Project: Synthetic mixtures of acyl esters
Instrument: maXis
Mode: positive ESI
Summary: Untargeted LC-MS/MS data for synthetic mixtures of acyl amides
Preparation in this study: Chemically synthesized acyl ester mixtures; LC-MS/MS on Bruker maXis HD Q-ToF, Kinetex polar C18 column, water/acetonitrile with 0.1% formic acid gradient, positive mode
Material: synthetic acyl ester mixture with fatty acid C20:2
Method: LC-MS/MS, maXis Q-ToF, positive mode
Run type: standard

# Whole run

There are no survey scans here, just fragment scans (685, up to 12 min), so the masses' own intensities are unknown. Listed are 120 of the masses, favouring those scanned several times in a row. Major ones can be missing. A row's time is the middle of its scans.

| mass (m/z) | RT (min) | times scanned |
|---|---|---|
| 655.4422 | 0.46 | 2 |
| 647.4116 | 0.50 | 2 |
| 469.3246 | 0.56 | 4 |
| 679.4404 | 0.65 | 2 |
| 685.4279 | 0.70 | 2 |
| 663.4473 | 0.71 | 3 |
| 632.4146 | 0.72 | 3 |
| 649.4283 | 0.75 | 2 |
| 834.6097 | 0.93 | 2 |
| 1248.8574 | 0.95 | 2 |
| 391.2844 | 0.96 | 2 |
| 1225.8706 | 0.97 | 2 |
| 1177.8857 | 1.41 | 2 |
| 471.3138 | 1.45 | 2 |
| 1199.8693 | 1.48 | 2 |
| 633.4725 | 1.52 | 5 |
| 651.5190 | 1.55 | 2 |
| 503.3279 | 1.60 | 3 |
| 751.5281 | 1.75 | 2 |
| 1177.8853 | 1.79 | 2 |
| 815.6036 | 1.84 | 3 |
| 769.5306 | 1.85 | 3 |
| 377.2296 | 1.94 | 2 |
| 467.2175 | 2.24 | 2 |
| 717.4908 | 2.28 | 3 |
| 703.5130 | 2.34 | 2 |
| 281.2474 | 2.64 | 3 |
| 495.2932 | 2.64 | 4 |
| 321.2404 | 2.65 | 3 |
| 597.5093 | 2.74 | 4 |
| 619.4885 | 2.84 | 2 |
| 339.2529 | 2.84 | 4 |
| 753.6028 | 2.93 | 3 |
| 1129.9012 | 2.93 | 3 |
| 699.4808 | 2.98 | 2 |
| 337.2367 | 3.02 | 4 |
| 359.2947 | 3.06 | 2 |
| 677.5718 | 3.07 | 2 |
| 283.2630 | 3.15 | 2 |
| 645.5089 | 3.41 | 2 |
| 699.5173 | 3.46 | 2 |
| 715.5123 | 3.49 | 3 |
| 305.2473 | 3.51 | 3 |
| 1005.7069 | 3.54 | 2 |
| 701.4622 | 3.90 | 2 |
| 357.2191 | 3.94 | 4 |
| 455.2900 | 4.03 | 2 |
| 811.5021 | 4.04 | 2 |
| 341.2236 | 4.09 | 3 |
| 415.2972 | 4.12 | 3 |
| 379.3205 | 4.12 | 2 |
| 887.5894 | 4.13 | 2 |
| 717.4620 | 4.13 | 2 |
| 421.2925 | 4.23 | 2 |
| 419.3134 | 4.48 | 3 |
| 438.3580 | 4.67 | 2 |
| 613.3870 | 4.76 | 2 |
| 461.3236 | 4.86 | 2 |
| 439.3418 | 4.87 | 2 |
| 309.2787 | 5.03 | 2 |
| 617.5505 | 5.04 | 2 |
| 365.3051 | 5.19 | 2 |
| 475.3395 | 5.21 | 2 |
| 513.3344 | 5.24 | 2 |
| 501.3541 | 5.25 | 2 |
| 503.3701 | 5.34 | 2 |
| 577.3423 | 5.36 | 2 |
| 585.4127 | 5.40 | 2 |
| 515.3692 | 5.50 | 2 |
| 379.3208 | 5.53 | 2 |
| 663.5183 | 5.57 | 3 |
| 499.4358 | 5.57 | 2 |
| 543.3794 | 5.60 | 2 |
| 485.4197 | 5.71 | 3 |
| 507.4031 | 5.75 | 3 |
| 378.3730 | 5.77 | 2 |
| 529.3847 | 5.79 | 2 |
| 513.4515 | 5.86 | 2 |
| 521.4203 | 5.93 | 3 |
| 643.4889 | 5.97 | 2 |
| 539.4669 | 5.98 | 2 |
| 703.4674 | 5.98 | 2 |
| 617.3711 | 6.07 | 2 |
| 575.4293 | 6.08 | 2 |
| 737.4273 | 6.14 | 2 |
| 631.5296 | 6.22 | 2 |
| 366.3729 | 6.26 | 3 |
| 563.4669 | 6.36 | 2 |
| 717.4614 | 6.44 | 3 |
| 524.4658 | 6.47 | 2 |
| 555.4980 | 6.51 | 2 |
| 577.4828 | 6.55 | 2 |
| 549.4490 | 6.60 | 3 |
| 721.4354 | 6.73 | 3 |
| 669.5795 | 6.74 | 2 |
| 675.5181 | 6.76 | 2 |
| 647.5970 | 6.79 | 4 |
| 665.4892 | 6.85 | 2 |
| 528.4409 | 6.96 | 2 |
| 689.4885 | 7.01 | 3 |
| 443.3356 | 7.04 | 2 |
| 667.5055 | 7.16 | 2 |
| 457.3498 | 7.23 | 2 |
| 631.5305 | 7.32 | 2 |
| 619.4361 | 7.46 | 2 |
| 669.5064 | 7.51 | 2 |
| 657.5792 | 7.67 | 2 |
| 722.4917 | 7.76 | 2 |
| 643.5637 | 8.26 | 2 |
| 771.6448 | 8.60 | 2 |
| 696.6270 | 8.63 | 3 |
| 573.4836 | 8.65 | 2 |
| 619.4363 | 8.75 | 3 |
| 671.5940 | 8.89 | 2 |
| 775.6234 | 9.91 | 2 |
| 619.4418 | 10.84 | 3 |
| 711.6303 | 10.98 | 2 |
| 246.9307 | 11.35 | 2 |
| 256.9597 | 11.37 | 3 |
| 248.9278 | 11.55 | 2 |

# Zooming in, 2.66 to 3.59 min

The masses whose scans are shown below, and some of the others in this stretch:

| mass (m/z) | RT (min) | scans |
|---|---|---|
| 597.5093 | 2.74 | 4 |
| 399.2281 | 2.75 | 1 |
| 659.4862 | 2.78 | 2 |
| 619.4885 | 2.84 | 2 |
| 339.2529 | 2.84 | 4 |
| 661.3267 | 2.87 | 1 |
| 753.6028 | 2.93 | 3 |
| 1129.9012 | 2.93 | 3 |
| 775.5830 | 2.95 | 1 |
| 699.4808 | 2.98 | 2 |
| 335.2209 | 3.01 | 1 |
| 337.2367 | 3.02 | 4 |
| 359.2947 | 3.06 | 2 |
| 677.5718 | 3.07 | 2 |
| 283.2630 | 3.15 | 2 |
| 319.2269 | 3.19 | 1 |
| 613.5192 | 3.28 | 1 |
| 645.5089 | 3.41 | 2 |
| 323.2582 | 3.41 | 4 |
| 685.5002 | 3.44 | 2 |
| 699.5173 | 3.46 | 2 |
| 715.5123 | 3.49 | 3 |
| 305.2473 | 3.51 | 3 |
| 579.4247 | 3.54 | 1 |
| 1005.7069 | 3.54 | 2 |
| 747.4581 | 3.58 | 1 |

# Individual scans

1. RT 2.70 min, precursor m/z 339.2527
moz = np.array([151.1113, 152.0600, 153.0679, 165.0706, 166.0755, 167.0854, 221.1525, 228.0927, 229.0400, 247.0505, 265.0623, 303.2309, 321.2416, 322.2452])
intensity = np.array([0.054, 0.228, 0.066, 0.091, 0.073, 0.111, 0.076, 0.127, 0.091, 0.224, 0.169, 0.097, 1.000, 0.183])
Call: Likely formula C20H34O4 ([M+H]+, ion C20H35O4+). (p = 0.81).
Structure candidates for C20H34O4 [M+H]+, most likely first:
3-(1-hydroxydodecylidene)-6-propyloxane-2,4-dione, CCCCCCCCCCCC(O)=C1C(=O)CC(CCC)OC1=O 0.11
none of these 0.89
Assigned peaks:
321.2416: C20H33O3+ loss of H2O
303.2309: C20H31O2+ loss of 2 H2O
221.1525: C14H21O2+
167.0854: C13H11+
151.1113: C10H15O+

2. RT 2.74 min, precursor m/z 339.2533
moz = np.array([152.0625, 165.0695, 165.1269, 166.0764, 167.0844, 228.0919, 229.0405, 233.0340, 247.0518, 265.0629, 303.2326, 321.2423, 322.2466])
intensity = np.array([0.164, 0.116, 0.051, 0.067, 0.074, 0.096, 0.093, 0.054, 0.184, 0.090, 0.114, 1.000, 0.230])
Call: Likely formula C20H34O4 ([M+H]+, ion C20H35O4+). (p = 0.82).
Assigned peaks:
321.2423: C20H33O3+ loss of H2O
303.2326: C20H31O2+ loss of 2 H2O
167.0844: C13H11+
165.1269: C11H17O+

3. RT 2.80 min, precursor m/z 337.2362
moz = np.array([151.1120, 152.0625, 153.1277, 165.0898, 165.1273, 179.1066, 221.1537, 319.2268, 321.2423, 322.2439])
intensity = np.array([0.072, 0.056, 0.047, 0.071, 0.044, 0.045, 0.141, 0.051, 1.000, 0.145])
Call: Tentative formulas, best first: C20H33O4+, score 0.83. If right, neutral C20H32O4, [M+H]+. If C20H33O4+: fragments: 319.2268 C20H31O3+, 221.1537 C14H21O2+, 179.1066 C11H15O2+, 165.1273 C11H17O+, 165.0898 C10H13O2+, 153.1277 C10H17O+, 151.1120 C10H15O+. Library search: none.

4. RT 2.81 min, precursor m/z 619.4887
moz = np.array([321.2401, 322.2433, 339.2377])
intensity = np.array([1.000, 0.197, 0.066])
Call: Ion formula probably C36H68NaO6+. (p = 0.82).
Assigned peaks:
321.2401: C18H34NaO3+

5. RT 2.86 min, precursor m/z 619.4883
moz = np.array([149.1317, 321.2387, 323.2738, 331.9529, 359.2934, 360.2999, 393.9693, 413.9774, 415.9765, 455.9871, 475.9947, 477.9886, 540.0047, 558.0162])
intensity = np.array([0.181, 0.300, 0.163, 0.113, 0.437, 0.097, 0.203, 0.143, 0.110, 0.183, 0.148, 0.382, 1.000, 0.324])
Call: Ion formula probably C36H68NaO6+. This scan alone may not settle the call. Some main peaks are unassigned, so the spectrum may be mixed.

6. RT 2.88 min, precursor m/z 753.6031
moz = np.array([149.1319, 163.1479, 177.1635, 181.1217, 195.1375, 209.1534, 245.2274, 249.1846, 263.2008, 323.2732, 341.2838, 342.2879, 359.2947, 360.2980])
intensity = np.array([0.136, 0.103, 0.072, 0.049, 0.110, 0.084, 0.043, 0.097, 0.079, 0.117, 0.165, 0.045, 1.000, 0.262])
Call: Ion formula C48H81O6+; adduct and structure open. (p = 1.00).
Assigned peaks:
359.2947: C24H39O2+
341.2838: C24H37O+
323.2732: C24H35+
263.2008: C17H27O2+
249.1846: C16H25O2+
209.1534: C13H21O2+
195.1375: C12H19O2+
181.1217: C11H17O2+
177.1635: C13H21+

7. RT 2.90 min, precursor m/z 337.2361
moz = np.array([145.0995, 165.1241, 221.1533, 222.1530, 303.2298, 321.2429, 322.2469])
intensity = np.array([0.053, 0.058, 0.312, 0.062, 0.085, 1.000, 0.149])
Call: Tentative formulas, best first: C20H33O4+, score 0.29. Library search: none.

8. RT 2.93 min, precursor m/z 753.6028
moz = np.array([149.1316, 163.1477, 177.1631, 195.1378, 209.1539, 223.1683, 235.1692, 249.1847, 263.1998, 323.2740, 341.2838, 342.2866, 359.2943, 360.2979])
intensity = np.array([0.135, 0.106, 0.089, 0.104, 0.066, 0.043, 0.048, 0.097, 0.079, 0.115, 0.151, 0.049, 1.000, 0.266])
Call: Ion formula C48H81O6+; adduct and structure open. (p = 1.00). Class: Steroids and steroid derivatives.
Assigned peaks:
359.2943: C24H39O2+
341.2838: C24H37O+
323.2740: C24H35+
263.1998: C17H27O2+
249.1847: C16H25O2+
235.1692: C15H23O2+
223.1683: C14H23O2+
209.1539: C13H21O2+
195.1378: C12H19O2+
177.1631: C13H21+

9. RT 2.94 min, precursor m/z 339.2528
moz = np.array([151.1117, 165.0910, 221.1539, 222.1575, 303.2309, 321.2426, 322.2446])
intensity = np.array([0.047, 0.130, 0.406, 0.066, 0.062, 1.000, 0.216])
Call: Likely formula C20H34O4 ([M+H]+, ion C20H35O4+). (p = 0.99).
Assigned peaks:
321.2426: C20H33O3+ loss of H2O
303.2309: C20H31O2+ loss of 2 H2O
221.1539: C14H21O2+
165.0910: C10H13O2+
151.1117: C10H15O+

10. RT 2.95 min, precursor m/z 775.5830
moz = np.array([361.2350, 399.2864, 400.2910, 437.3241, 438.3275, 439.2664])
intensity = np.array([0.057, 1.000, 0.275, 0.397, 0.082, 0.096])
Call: Ion formula probably C48H80NaO6+. (p = 0.66).
Assigned peaks:
399.2864: C24H40NaO3+

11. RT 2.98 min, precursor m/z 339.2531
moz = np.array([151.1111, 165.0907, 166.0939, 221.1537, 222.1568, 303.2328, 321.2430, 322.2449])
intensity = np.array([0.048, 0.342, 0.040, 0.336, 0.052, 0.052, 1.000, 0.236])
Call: Likely formula C20H34O4 ([M+H]+, ion C20H35O4+). (p = 0.98).
Assigned peaks:
321.2430: C20H33O3+ loss of H2O
221.1537: C14H21O2+
165.0907: C10H13O2+
151.1111: C10H15O+

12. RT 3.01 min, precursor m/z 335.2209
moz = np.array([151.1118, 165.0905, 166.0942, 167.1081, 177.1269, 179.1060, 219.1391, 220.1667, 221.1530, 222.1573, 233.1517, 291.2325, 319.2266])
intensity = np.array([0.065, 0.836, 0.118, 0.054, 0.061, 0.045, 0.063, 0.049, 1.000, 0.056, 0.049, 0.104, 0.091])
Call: Ion formula probably C20H31O4+. (p = 0.82).
Assigned peaks:
291.2325: C19H31O2+ loss of CO2
221.1530: C14H21O2+
179.1060: C11H15O2+
177.1269: C12H17O+
165.0905: C10H13O2+
151.1118: C10H15O+

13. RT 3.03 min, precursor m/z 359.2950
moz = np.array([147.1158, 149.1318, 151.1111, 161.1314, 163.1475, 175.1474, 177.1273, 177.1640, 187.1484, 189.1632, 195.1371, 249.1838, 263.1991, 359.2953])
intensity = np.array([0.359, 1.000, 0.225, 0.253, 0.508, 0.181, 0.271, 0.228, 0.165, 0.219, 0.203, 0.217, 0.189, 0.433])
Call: [M+H-H2O]+ of C24H40O3; a weak lead is Lithocholic acid, CC(CCC(=O)O)C1CCC2C3CCC4CC(O)CCC4(C)C3CCC12C or something close to it. (p = 0.68). Class: Steroids and steroid derivatives.
Assigned peaks:
359.2953: precursor
263.1991: C17H27O2+ loss of C7H12
249.1838: C16H25O2+
195.1371: C12H19O2+
189.1632: C14H21+
187.1484: C14H19+
177.1640: C13H21+
177.1273: C12H17O+
175.1474: C13H19+
151.1111: C10H15O+
147.1158: C11H15+

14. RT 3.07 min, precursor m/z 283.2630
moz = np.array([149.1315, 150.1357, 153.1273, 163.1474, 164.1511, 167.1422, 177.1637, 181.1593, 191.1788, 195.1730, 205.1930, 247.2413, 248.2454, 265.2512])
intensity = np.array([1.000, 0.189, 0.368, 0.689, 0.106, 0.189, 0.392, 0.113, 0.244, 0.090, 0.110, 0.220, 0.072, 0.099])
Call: Likely formula C18H34O2 ([M+H]+, ion C18H35O2+). (p = 0.99).
Assigned peaks:
265.2512: C18H33O+ loss of H2O
247.2413: C18H31+ loss of 2 H2O
195.1730: C13H23O+ loss of C5H12O
181.1593: C12H21O+
167.1422: C11H19O+
153.1273: C10H17O+

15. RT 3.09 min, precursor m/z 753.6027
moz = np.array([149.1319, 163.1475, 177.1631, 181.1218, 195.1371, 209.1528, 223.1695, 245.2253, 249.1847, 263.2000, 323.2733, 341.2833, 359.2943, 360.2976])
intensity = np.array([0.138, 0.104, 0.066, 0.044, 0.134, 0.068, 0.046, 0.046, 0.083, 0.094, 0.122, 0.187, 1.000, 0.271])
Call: Ion formula C48H81O6+; adduct and structure open. (p = 1.00). Class: Steroids and steroid derivatives.
Assigned peaks:
359.2943: C24H39O2+
341.2833: C24H37O+
323.2733: C24H35+
263.2000: C17H27O2+
249.1847: C16H25O2+
245.2253: C18H29+
223.1695: C14H23O2+
209.1528: C13H21O2+
195.1371: C12H19O2+
181.1218: C11H17O2+
177.1631: C13H21+

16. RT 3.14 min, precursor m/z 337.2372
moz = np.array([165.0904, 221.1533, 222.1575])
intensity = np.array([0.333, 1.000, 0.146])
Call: Likely formula C20H32O4 ([M+H]+, ion C20H33O4+). (p = 0.95).
Assigned peaks:
221.1533: C14H21O2+
165.0904: C10H13O2+

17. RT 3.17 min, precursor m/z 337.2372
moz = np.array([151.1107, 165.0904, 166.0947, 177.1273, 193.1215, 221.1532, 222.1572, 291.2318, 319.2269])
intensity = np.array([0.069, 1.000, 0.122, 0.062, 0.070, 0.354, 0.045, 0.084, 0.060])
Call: Likely formula C20H32O4 ([M+H]+, ion C20H33O4+). (p = 0.96).
Assigned peaks:
319.2269: C20H31O3+ loss of H2O
291.2318: C19H31O2+ loss of CH2O2
221.1532: C14H21O2+
193.1215: C12H17O2+
177.1273: C12H17O+
165.0904: C10H13O2+
151.1107: C10H15O+

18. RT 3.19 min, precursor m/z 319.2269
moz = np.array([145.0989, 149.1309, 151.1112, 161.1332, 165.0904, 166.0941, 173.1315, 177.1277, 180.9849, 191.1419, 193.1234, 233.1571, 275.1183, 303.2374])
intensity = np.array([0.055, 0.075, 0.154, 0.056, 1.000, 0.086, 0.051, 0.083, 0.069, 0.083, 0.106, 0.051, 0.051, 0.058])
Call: Ion formula C20H31O3+; adduct and structure open. (p = 0.99).
Assigned peaks:
191.1419: C13H19O+
177.1277: C12H17O+
173.1315: C13H17+
165.0904: C10H13O2+
151.1112: C10H15O+

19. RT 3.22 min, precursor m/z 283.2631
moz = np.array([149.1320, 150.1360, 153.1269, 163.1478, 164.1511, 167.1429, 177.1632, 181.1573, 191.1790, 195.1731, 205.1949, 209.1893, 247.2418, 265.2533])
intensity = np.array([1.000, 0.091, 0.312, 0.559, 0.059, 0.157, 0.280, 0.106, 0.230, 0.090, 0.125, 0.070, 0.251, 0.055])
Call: Likely formula C18H34O2 ([M+H]+, ion C18H35O2+). (p = 0.99).
Assigned peaks:
265.2533: C18H33O+ loss of H2O
247.2418: C18H31+ loss of 2 H2O
209.1893: C14H25O+ loss of C4H10O
205.1949: C15H25+
195.1731: C13H23O+ loss of C5H12O
167.1429: C11H19O+
153.1269: C10H17O+

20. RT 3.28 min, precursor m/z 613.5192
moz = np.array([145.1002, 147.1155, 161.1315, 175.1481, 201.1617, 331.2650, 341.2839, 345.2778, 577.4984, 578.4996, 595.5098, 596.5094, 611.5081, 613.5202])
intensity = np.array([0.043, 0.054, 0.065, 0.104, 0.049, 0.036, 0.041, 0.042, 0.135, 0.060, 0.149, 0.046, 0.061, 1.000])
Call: Ion formula C40H69O4+; adduct and structure open. (p = 0.97).
Assigned peaks:
613.5202: precursor
595.5098: C40H67O3+ loss of H2O
577.4984: C40H65O2+ loss of 2 H2O
345.2778: C23H37O2+
341.2839: C24H37O+
175.1481: C13H19+
145.1002: C11H13+

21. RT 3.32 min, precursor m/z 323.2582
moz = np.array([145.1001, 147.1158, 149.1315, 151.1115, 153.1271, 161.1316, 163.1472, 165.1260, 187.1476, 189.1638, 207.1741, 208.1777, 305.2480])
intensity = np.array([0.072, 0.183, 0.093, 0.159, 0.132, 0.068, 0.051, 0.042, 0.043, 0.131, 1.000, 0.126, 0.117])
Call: Likely formula C20H34O3 ([M+H]+, ion C20H35O3+). (p = 0.71).
Assigned peaks:
207.1741: C14H23O+
189.1638: C14H21+
153.1271: C10H17O+
151.1115: C10H15O+
147.1158: C11H15+
145.1001: C11H13+

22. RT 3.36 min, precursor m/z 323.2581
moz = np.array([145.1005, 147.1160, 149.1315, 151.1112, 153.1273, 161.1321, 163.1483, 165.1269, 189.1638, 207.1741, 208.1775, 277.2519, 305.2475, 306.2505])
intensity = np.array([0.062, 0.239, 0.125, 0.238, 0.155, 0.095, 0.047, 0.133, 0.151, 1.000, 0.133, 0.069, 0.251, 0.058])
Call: Ion formula C20H35O3+; adduct and structure open. (p = 1.00).
Assigned peaks:
277.2519: C19H33O+ loss of CH2O2
207.1741: C14H23O+
189.1638: C14H21+
165.1269: C11H17O+
153.1273: C10H17O+
151.1112: C10H15O+
147.1160: C11H15+
145.1005: C11H13+

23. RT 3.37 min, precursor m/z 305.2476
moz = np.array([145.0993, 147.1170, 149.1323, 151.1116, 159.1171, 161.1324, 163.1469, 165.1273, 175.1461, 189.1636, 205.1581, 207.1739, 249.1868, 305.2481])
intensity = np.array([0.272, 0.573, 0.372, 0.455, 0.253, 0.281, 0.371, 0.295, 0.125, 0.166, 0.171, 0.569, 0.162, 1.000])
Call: Ion formula C20H33O2+; adduct and structure open. (p = 1.00).
Assigned peaks:
207.1739: C14H23O+ loss of C6H10O
205.1581: C14H21O+
189.1636: C14H21+
165.1273: C11H17O+
159.1171: C12H15+
151.1116: C10H15O+
147.1170: C11H15+

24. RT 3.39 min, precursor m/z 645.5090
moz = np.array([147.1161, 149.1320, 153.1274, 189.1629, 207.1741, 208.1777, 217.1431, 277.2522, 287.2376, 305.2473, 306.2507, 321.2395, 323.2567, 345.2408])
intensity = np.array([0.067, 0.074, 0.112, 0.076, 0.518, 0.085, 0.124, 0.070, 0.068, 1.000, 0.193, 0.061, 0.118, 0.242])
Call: Ion formula C40H69O6+; adduct and structure open. (p = 0.94).
Assigned peaks:
345.2408: C22H33O3+
323.2567: C20H35O3+
287.2376: C20H31O+
277.2522: C19H33O+
217.1431: C11H21O4+
207.1741: C14H23O+
189.1629: C14H21+
153.1274: C10H17O+
147.1161: C11H15+

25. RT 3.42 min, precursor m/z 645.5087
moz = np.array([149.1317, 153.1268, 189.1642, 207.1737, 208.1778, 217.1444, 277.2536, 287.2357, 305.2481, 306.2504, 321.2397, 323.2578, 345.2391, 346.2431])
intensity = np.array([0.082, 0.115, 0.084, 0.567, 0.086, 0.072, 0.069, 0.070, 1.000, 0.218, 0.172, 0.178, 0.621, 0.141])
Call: Ion formula C40H69O6+; adduct and structure open. (p = 0.94).
Assigned peaks:
323.2578: C20H35O3+
287.2357: C20H31O+
207.1737: C14H23O+
189.1642: C14H21+
153.1268: C10H17O+

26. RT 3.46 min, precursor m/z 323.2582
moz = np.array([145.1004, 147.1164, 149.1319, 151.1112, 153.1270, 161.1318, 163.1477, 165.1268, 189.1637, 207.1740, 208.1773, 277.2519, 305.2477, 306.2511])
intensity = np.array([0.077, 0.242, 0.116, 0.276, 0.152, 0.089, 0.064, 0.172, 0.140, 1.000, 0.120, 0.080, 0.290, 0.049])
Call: Ion formula C20H35O3+; adduct and structure open. (p = 1.00).
Assigned peaks:
277.2519: C19H33O+ loss of CH2O2
207.1740: C14H23O+
189.1637: C14H21+
165.1268: C11H17O+
153.1270: C10H17O+
151.1112: C10H15O+
147.1164: C11H15+
145.1004: C11H13+

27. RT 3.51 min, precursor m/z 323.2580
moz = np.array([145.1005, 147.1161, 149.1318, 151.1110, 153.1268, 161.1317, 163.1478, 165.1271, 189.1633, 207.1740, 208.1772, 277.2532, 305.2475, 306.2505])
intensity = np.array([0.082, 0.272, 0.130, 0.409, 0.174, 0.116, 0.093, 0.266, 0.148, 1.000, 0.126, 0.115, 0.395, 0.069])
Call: Ion formula C20H35O3+; adduct and structure open. (p = 1.00).
Assigned peaks:
277.2532: C19H33O+ loss of CH2O2
207.1740: C14H23O+
189.1633: C14H21+
165.1271: C11H17O+
153.1268: C10H17O+
151.1110: C10H15O+
147.1161: C11H15+
145.1005: C11H13+

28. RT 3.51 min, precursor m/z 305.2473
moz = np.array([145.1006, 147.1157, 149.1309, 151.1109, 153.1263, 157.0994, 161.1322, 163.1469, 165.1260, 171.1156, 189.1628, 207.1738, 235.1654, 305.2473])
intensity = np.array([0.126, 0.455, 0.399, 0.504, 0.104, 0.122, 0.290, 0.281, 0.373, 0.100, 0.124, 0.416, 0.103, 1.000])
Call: Ion formula C20H33O2+; adduct and structure open. Another ion of the same compound would help confirm this. (p = 0.98).
Assigned peaks:
207.1738: C14H23O+ loss of C6H10O
189.1628: C14H21+
153.1263: C10H17O+
151.1109: C10H15O+
147.1157: C11H15+
145.1006: C11H13+

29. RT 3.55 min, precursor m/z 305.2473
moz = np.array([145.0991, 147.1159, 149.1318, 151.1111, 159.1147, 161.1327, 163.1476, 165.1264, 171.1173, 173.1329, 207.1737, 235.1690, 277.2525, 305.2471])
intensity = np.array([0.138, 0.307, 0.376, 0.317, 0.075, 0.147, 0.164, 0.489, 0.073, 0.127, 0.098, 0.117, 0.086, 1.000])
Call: Ion formula C20H33O2+; adduct and structure open. (p = 1.00).
Assigned peaks:
277.2525: C19H33O+ loss of CO
235.1690: C15H23O2+ loss of C5H10
207.1737: C14H23O+ loss of C6H10O
173.1329: C13H17+
165.1264: C11H17O+
151.1111: C10H15O+
147.1159: C11H15+

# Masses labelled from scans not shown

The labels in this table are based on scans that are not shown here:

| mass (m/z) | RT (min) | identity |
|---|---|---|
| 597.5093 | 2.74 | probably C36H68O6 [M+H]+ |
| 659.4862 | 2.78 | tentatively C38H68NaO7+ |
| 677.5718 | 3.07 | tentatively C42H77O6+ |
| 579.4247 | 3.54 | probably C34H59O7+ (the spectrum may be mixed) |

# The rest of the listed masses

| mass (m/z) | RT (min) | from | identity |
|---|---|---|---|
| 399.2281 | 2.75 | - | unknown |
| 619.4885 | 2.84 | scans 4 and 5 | tentatively C36H68NaO6+ |
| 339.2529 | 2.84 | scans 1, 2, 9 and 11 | probably C20H34O4 [M+H]+ |
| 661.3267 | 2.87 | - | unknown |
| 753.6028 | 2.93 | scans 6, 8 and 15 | C48H81O6+ |
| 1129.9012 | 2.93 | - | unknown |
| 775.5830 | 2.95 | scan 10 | tentatively C48H80NaO6+ |
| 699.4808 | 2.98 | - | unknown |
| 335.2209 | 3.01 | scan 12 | tentatively C20H31O4+ |
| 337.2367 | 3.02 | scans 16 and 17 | probably C20H32O4 [M+H]+ |
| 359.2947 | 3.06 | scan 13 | tentatively Lithocholic acid or an isomer, C24H40O3 [M+H-H2O]+ |
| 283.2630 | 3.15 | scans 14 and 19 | probably C18H34O2 [M+H]+ |
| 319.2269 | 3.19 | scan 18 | C20H31O3+ |
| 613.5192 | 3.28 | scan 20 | C40H69O4+ |
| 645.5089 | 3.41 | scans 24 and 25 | C40H69O6+ |
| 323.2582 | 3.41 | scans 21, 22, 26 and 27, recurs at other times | probably C20H34O3 [M+H]+ (perhaps background, or a peak's tail) |
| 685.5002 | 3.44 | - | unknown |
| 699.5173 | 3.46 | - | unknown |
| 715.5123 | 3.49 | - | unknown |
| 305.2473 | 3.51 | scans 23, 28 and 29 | C20H33O2+ |
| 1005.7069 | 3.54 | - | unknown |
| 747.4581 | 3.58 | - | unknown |